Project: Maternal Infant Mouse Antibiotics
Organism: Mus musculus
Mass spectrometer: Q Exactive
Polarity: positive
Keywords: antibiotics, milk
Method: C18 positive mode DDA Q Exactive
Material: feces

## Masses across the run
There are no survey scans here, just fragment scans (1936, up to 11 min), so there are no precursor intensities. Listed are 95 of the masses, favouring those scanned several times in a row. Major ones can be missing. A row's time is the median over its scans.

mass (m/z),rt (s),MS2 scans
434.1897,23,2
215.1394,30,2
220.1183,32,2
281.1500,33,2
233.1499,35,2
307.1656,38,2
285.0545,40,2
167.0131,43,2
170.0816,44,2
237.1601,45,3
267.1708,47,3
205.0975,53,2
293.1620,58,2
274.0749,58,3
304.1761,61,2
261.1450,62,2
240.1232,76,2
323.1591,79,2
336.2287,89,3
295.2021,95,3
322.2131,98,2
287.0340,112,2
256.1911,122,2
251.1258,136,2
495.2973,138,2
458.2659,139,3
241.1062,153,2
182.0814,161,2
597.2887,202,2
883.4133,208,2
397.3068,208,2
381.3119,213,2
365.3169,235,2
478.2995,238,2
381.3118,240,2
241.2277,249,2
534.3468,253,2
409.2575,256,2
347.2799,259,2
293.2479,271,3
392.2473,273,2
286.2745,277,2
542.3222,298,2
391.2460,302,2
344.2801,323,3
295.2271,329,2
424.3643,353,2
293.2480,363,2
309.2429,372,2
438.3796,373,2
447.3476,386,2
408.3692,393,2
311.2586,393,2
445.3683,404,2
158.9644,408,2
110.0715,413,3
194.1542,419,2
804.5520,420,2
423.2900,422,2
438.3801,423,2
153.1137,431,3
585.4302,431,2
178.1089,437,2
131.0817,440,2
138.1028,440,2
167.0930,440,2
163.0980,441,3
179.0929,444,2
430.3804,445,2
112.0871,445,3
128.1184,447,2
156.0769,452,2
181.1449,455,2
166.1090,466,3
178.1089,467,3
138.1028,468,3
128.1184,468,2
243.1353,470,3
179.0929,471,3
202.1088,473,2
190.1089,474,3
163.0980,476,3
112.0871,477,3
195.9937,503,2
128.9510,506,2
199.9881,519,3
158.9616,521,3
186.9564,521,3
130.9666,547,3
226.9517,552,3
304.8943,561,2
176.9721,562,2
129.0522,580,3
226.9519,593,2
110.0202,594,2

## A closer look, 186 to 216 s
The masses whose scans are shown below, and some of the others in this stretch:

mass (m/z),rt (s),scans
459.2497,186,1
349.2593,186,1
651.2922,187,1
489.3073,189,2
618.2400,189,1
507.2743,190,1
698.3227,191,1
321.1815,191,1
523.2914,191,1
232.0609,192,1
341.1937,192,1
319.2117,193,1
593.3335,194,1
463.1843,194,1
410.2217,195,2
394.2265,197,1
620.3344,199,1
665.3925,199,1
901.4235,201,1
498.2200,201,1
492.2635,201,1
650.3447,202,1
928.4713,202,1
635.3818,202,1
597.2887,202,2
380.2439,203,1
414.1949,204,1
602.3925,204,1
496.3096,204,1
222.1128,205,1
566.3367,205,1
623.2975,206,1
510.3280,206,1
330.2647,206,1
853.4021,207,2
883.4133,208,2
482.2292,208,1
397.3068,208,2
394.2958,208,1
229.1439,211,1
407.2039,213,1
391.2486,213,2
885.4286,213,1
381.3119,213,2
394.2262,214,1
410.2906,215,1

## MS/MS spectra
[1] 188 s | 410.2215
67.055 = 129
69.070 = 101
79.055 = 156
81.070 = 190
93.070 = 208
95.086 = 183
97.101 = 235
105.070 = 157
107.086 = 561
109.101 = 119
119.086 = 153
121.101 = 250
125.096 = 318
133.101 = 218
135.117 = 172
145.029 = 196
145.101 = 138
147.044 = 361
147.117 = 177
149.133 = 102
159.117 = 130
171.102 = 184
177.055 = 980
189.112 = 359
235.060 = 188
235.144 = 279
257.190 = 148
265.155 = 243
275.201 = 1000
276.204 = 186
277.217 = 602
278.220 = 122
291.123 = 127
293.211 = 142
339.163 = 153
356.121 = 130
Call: Small ions: 171.102 C9H15O3+, 159.117 C12H15+, 149.133 C11H17+, 147.117 C11H15+, 145.101 C11H13+, 135.117 C10H15+, 133.101 C10H13+, 125.096 C8H13O+, 119.086 C9H11+, 109.101 C8H13+, 107.086 C8H11+, 105.070 C8H9+, 97.101 C7H13+, 95.086 C7H11+, 93.070 C7H9+, 81.070 C6H9+, 79.055 C6H7+, 69.070 C5H9+, 67.055 C5H7+. Formula: undetermined. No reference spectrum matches.

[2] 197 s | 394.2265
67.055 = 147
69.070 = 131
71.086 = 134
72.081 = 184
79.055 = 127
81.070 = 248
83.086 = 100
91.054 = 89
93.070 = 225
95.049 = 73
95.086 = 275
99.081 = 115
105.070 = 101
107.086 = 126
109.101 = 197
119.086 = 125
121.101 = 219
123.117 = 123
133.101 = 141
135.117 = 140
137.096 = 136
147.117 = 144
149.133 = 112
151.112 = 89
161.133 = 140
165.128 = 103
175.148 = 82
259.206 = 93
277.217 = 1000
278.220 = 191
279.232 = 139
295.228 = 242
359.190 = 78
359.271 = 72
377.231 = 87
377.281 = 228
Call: Tentative composition C18H36NO6S+.
Peak assignments: 67.055: C5H7+; 69.070: C5H9+; 71.086: C5H11+; 72.081: C4H10N+; 79.055: C6H7+; 81.070: C6H9+; 83.086: C6H11+; 91.054: C7H7+; 93.070: C7H9+; 95.049: C6H7O+; 95.086: C7H11+; 99.081: C6H11O+; 105.070: C8H9+; 107.086: C8H11+; 109.101: C8H13+; 119.086: C9H11+; 123.117: C9H15+; 133.101: C10H13+; 135.117: C10H15+; 137.096: C9H13O+; 147.117: C11H15+; 149.133: C11H17+; 151.112: C10H15O+; 161.133: C12H17+; 165.128: C11H17O+; 175.148: C13H19+; 295.228: C18H31O3+; 359.190: C18H31O5S+ loss of H2O + NH3

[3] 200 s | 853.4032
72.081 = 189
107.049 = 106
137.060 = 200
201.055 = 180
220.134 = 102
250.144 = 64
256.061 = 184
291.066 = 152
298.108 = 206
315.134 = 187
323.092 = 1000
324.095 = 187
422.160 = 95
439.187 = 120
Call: Small ions: 137.060 C8H9O2+, 107.049 C7H7O+, 72.081 C4H10N+. Formula: undetermined. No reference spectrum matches.

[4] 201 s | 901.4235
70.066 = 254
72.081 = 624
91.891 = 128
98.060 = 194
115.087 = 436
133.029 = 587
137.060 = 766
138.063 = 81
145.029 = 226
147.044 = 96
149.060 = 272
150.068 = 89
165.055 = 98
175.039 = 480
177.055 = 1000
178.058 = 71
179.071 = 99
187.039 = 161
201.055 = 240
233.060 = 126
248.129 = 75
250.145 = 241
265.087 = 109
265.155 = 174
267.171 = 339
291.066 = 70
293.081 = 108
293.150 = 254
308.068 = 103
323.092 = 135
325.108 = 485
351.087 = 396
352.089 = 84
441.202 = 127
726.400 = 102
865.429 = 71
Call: Small ions: 137.060 C8H9O2+, 115.087 C5H11N2O+, 98.060 C5H8NO+, 72.081 C4H10N+, 70.066 C4H8N+. Commonly read as 70.066 (proline immonium), though other structures fit. Formula: undetermined. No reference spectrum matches.

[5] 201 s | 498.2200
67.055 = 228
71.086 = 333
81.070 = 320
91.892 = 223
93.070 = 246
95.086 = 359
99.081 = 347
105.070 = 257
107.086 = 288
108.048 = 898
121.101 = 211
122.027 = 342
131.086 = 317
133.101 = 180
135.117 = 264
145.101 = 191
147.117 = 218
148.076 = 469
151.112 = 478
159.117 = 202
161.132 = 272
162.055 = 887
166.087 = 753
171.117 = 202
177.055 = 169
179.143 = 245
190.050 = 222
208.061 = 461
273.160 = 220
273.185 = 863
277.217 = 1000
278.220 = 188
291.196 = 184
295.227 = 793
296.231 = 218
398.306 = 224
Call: Formula candidates: C21H40NO8S2+ 0.80. Under C21H40NO8S2+: assigned ions: 295.227 C18H31O3+, 291.196 C18H27O3+, 277.217 C18H29O2+, 273.185 C18H25O2+, 208.061 C10H10NO4+, 190.050 C10H8NO3+, 179.143 C12H19O+, 177.055 C10H9O3+, 171.117 C13H15+, 166.087 C9H12NO2+, 162.055 C9H8NO2+, 161.132 C12H17+, 159.117 C12H15+, 151.112 C10H15O+, 147.117 C11H15+, 145.101 C11H13+, 135.117 C10H15+, 133.101 C10H13+, 131.086 C10H11+, 107.086 C8H11+, 105.070 C8H9+, 99.081 C6H11O+, 95.086 C7H11+, 93.070 C7H9+, 81.070 C6H9+, 71.086 C5H11+, 67.055 C5H7+. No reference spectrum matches.

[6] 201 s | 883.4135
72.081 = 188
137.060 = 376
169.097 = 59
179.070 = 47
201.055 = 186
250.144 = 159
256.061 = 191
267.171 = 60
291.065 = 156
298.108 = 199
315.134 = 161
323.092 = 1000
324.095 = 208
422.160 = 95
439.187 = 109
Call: Small ions: 169.097 C8H13N2O2+, 137.060 C8H9O2+, 72.081 C4H10N+. Formula: undetermined. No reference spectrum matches.

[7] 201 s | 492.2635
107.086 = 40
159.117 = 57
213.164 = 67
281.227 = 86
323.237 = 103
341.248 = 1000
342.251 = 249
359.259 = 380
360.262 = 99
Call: Ion C23H42NO8S+, likely [M+NH4]+ of C23H38O8S; structure open.

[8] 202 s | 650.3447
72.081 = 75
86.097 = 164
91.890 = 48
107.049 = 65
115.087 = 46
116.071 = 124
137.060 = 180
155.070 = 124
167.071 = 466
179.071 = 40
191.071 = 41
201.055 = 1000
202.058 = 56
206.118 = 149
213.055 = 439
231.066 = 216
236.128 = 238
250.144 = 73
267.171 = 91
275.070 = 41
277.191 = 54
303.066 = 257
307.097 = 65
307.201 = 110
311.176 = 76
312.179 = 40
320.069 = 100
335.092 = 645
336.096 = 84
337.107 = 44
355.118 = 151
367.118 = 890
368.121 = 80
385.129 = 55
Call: Small ions: 167.071 C9H11O3+, 155.070 C8H11O3+, 137.060 C8H9O2+, 116.071 C5H10NO2+, 107.049 C7H7O+, 86.097 C5H12N+, 72.081 C4H10N+. Commonly read as 86.097 (leucine or isoleucine immonium), though other structures fit. Formula candidates: C36H48N3O8+ 0.22. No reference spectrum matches.

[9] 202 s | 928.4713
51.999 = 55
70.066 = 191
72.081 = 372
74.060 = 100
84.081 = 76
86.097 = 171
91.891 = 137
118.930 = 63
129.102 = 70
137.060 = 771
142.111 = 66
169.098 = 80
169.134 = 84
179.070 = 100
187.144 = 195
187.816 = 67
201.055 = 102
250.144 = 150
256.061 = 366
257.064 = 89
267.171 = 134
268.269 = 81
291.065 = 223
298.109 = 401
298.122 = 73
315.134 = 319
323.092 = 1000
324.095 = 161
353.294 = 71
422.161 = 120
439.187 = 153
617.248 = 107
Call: Small ions: 169.134 C9H17N2O+, 169.098 C8H13N2O2+, 137.060 C8H9O2+, 129.102 C6H13N2O+, 86.097 C5H12N+, 84.081 C5H10N+, 74.060 C3H8NO+, 72.081 C4H10N+, 70.066 C4H8N+. Commonly read as 86.097 (leucine or isoleucine immonium), 70.066 (proline immonium), though other structures fit. Formula: undetermined. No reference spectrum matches.

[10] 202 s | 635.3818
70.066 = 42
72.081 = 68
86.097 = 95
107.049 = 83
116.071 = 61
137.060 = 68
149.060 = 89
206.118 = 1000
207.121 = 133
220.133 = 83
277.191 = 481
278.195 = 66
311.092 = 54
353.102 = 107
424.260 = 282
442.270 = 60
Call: Small ions: 116.071 C5H10NO2+, 107.049 C7H7O+, 86.097 C5H12N+, 72.081 C4H10N+. Formula candidates: C36H51N4O6+ 0.10. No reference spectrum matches.

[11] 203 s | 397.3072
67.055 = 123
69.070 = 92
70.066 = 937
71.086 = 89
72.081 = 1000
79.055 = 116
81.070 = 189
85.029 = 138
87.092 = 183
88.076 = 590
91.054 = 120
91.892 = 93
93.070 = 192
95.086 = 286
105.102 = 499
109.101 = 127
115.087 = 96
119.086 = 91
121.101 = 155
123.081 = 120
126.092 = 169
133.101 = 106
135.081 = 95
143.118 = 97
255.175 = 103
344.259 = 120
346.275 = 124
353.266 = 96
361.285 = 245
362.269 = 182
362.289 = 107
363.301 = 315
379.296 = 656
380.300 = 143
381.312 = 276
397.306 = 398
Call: Composition C22H41N2O4+; not identified further.
Peak assignments: 67.055: C5H7+; 69.070: C5H9+; 70.066: C4H8N+; 71.086: C5H11+; 72.081: C4H10N+; 79.055: C6H7+; 81.070: C6H9+; 85.029: C4H5O2+; 87.092: C4H11N2+; 88.076: C4H10NO+; 91.054: C7H7+; 93.070: C7H9+; 95.086: C7H11+; 105.102: C4H13N2O+; 109.101: C8H13+; 115.087: C5H11N2O+; 119.086: C9H11+; 123.081: C8H11O+; 126.092: C7H12NO+; 133.101: C10H13+; 135.081: C9H11O+; 143.118: C7H15N2O+; 344.259: C22H34NO2+ loss of 2 H2O + NH3; 361.285: C22H37N2O2+ loss of 2 H2O; 362.269: C22H36NO3+ loss of H2O + NH3; 379.296: C22H39N2O3+ loss of H2O; 397.306: C22H41N2O4+ precursor

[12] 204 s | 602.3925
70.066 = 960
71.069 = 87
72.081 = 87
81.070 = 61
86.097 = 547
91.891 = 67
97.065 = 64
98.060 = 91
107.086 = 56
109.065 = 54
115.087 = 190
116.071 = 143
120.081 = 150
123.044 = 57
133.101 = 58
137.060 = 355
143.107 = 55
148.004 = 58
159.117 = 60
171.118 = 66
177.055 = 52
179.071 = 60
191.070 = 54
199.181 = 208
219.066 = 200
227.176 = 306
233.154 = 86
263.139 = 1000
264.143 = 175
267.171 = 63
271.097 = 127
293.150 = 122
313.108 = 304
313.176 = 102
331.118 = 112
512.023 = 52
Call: Ion C32H52N5O6+, likely [M+H]+ of C32H51N5O6; structure open.
Peak assignments: 70.066: C4H8N+; 72.081: C4H10N+; 81.070: C6H9+; 86.097: C5H12N+; 97.065: C6H9O+; 98.060: C5H8NO+; 107.086: C8H11+; 109.065: C7H9O+; 115.087: C5H11N2O+; 116.071: C5H10NO2+; 120.081: C8H10N+; 123.044: C7H7O2+; 133.101: C10H13+; 137.060: C8H9O2+; 143.107: C8H15O2+; 159.117: C12H15+; 171.118: C13H15+; 177.055: C10H9O3+; 179.071: C10H11O3+; 191.070: C11H11O3+; 199.181: C11H23N2O+; 219.066: C12H11O4+; 227.176: C12H23N2O2+; 233.154: C15H21O2+; 263.139: C14H19N2O3+; 267.171: C14H23N2O3+; 271.097: C16H15O4+; 293.150: C15H21N2O4+; 313.108: C18H17O5+; 313.176: C15H25N2O5+; 331.118: C18H19O6+
Possible structures for C32H51N5O6 [M+H]+ (probability): CCC(C)C(N)C(=O)NC(C(=O)NC(C(=O)N1CCCC1C(=O)NC(Cc1ccccc1)C(=O)O)C(C)CC)C(C)CC (in silico) 6%; CCCCCCCC(=O)NC(CCN)C(=O)NC(CC(C)C)C(=O)N1CCCC1C(=O)NC(Cc1ccccc1)C(=O)O (in silico) 4%; something else 90%

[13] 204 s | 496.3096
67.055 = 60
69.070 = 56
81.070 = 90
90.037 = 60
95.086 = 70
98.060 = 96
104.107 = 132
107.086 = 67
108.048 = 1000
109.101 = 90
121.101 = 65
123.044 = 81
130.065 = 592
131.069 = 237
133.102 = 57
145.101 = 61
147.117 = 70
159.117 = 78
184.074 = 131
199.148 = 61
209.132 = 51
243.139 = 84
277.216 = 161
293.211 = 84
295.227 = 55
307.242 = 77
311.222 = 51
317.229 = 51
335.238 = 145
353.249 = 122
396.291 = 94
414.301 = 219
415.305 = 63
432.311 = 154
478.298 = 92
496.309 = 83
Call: Composition C27H46NO5S+; not identified further. Class: Steroids and steroid derivatives. This scan alone may not settle the call.
Peak assignments: 67.055: C5H7+; 69.070: C5H9+; 81.070: C6H9+; 90.037: C3H8NS+; 95.086: C7H11+; 98.060: C5H8NO+; 104.107: C5H14NO+; 107.086: C8H11+; 108.048: C3H10NOS+; 109.101: C8H13+; 123.044: C7H7O2+; 130.065: C9H8N+; 133.102: C10H13+; 145.101: C11H13+; 147.117: C11H15+; 159.117: C12H15+; 199.148: C15H19+; 209.132: C16H17+; 243.139: C16H19O2+; 277.216: C18H29O2+; 293.211: C18H29O3+; 295.227: C18H31O3+; 311.222: C18H31O4+; 335.238: C24H31O+; 353.249: C24H33O2+; 396.291: C26H38NO2+; 414.301: C26H40NO3+; 432.311: C26H42NO4+ loss of CH4OS; 478.298: C27H44NO4S+ loss of H2O; 496.309: C27H46NO5S+ precursor

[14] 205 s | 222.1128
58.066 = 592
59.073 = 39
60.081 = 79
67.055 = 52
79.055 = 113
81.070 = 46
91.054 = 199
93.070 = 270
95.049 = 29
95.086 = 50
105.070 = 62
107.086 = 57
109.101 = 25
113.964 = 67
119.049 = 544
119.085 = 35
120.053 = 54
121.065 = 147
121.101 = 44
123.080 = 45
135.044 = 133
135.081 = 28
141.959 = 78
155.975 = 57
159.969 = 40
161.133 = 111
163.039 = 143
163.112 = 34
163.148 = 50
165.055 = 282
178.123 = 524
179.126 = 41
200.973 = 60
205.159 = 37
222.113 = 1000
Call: Composition C12H16NO3+; not identified further.
Peak assignments: 58.066: C3H8N+; 60.081: C3H10N+; 67.055: C5H7+; 79.055: C6H7+; 81.070: C6H9+; 91.054: C7H7+; 93.070: C7H9+; 95.049: C6H7O+; 95.086: C7H11+; 105.070: C8H9+; 107.086: C8H11+; 109.101: C8H13+; 119.049: C8H7O+; 119.085: C9H11+; 121.065: C8H9O+; 123.080: C8H11O+ loss of C4H5NO2; 135.044: C8H7O2+ loss of C4H9NO; 135.081: C9H11O+ loss of C3H5NO2; 163.039: C9H7O3+ loss of C3H9N; 163.112: C11H15O+ loss of CHNO2; 165.055: C9H9O3+ loss of C3H7N; 178.123: C11H16NO+ loss of CO2; 222.113: C12H16NO3+ precursor

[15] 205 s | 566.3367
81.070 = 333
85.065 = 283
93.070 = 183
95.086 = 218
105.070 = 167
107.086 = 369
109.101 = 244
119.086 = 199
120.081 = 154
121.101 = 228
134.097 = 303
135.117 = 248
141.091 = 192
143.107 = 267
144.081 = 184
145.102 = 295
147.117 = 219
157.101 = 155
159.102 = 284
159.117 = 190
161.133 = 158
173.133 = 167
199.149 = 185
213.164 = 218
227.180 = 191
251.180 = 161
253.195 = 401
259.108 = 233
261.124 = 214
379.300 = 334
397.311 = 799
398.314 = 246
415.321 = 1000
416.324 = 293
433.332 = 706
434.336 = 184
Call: Tentative composition C27H52NO9S+. Class: Steroids and steroid derivatives.
Peak assignments: 81.070: C6H9+; 85.065: C5H9O+; 93.070: C7H9+; 95.086: C7H11+; 105.070: C8H9+; 107.086: C8H11+; 109.101: C8H13+; 119.086: C9H11+; 135.117: C10H15+; 141.091: C8H13O2+; 143.107: C8H15O2+; 145.102: C11H13+; 147.117: C11H15+; 157.101: C12H13+; 159.102: C8H15O3+; 159.117: C12H15+; 161.133: C12H17+; 173.133: C13H17+; 199.149: C15H19+; 213.164: C16H21+; 227.180: C17H23+; 251.180: C19H23+; 253.195: C19H25+

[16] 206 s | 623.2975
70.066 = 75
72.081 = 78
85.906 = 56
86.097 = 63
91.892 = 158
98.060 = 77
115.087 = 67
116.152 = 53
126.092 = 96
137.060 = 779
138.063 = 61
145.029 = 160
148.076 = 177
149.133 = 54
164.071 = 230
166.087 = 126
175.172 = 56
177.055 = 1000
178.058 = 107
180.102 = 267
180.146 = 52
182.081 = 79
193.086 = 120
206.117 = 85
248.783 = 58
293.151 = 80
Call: Small ions: 166.087 C9H12NO2+, 149.133 C11H17+, 137.060 C8H9O2+, 126.092 C7H12NO+, 115.087 C5H11N2O+, 98.060 C5H8NO+, 86.097 C5H12N+, 72.081 C4H10N+, 70.066 C4H8N+. Formula candidates: C34H43N2O9+ 0.21. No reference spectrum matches.

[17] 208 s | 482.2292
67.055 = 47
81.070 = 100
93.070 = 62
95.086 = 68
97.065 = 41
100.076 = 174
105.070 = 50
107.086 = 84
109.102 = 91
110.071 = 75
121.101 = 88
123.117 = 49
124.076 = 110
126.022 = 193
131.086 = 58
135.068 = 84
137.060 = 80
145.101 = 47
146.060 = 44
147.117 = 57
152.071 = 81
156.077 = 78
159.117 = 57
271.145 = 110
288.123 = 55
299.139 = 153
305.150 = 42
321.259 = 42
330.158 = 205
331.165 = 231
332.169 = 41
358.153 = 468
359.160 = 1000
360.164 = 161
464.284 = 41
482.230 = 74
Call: Ion C26H32N3O6+, likely [M+H]+ of C26H31N3O6; structure open. Class: Tetrapyrroles and derivatives. This scan alone may not settle the call.
Peak assignments: 67.055: C5H7+; 81.070: C6H9+; 93.070: C7H9+; 95.086: C7H11+; 97.065: C6H9O+; 100.076: C5H10NO+; 105.070: C8H9+; 107.086: C8H11+; 109.102: C8H13+; 110.071: C5H8N3+; 123.117: C9H15+; 124.076: C7H10NO+; 131.086: C10H11+; 137.060: C8H9O2+; 145.101: C11H13+; 146.060: C9H8NO+; 147.117: C11H15+; 152.071: C8H10NO2+; 156.077: C6H10N3O2+; 159.117: C12H15+; 271.145: C16H19N2O2+; 288.123: C16H18NO4+; 299.139: C17H19N2O3+; 305.150: C16H21N2O4+; 330.158: C18H22N2O4+•; 331.165: C18H23N2O4+; 358.153: C19H22N2O5+•; 359.160: C19H23N2O5+; 482.230: C26H32N3O6+ precursor

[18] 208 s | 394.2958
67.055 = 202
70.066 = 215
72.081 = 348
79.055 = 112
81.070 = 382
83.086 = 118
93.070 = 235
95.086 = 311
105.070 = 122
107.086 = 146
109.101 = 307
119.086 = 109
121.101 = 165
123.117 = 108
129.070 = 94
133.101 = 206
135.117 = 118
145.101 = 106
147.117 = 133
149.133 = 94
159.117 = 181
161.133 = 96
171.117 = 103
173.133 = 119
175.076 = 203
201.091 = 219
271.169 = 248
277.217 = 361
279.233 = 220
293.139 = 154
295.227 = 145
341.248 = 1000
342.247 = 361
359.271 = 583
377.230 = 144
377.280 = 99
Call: Tentative composition C23H40NO4+.
Peak assignments: 67.055: C5H7+; 79.055: C6H7+; 81.070: C6H9+; 83.086: C6H11+; 93.070: C7H9+; 95.086: C7H11+; 105.070: C8H9+; 107.086: C8H11+; 109.101: C8H13+; 119.086: C9H11+; 123.117: C9H15+; 129.070: C10H9+; 133.101: C10H13+; 135.117: C10H15+; 145.101: C11H13+; 147.117: C11H15+; 149.133: C11H17+; 159.117: C12H15+; 161.133: C12H17+; 171.117: C13H15+; 173.133: C13H17+; 175.076: C11H11O2+; 201.091: C13H13O2+; 277.217: C18H29O2+; 279.233: C18H31O2+; 295.227: C18H31O3+ loss of C5H9NO; 341.248: C23H33O2+ loss of 2 H2O + NH3

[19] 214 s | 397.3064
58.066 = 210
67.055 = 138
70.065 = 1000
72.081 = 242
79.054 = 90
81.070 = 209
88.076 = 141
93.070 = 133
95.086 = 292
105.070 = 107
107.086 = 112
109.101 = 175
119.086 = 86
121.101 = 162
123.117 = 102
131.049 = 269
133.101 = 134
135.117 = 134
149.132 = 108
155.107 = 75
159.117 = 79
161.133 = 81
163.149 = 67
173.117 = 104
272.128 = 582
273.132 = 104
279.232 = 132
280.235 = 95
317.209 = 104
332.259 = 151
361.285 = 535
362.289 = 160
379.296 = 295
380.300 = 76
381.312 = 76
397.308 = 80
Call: Ion C22H41N2O4+, likely [M+H]+ of C22H40N2O4; structure open.
Peak assignments: 58.066: C3H8N+; 67.055: C5H7+; 70.065: C4H8N+; 72.081: C4H10N+; 79.054: C6H7+; 81.070: C6H9+; 88.076: C4H10NO+; 93.070: C7H9+; 95.086: C7H11+; 105.070: C8H9+; 107.086: C8H11+; 109.101: C8H13+; 119.086: C9H11+; 123.117: C9H15+; 131.049: C9H7O+; 133.101: C10H13+; 135.117: C10H15+; 149.132: C11H17+; 155.107: C9H15O2+; 159.117: C12H15+; 161.133: C12H17+; 163.149: C12H19+; 173.117: C9H17O3+; 279.232: C18H31O2+; 332.259: C21H34NO2+; 361.285: C22H37N2O2+ loss of 2 H2O; 379.296: C22H39N2O3+ loss of H2O; 397.308: C22H41N2O4+ precursor

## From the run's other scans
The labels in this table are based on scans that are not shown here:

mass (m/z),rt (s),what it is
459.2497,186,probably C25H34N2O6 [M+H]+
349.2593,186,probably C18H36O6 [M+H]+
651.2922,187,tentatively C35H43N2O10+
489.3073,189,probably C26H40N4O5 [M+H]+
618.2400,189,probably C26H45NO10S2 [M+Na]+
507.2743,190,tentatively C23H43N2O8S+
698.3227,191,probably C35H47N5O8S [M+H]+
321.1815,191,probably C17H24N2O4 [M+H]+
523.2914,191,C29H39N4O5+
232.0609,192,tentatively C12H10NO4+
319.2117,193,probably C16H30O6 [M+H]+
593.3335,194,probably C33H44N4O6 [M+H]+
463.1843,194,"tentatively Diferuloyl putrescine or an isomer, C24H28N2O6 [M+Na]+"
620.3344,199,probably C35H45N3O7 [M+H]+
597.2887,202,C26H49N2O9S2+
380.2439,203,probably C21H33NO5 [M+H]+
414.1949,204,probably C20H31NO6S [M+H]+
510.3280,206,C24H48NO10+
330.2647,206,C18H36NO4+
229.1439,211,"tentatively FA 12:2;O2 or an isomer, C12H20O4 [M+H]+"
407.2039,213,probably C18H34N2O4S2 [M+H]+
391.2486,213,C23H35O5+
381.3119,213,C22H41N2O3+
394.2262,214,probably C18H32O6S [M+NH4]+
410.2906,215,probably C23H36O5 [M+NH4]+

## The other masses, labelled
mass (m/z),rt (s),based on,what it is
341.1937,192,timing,probably [M+Na]+ of the molecule that gives 319.2117 (C16H30O6)
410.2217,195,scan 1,unknown
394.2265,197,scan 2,tentatively C18H36NO6S+
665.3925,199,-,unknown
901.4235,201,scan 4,unknown
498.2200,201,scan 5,unknown
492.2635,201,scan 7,probably C23H38O8S [M+NH4]+
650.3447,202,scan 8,unknown
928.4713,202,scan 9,unknown
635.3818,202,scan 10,unknown
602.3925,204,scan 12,probably C32H51N5O6 [M+H]+
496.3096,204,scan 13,probably C27H46NO5S+
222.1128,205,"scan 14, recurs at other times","C12H16NO3+ (perhaps background, or a peak's tail)"
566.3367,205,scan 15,tentatively C27H52NO9S+
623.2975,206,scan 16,unknown
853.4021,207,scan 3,unknown
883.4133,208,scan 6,unknown
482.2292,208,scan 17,probably C26H31N3O6 [M+H]+
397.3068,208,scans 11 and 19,probably C22H40N2O4 [M+H]+
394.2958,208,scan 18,tentatively C23H40NO4+
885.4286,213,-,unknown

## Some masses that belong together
- At 193 s, 2 masses probably come from one molecule, C16H30O6: 319.2117 [M+H]+ and 341.1937 [M+Na]+.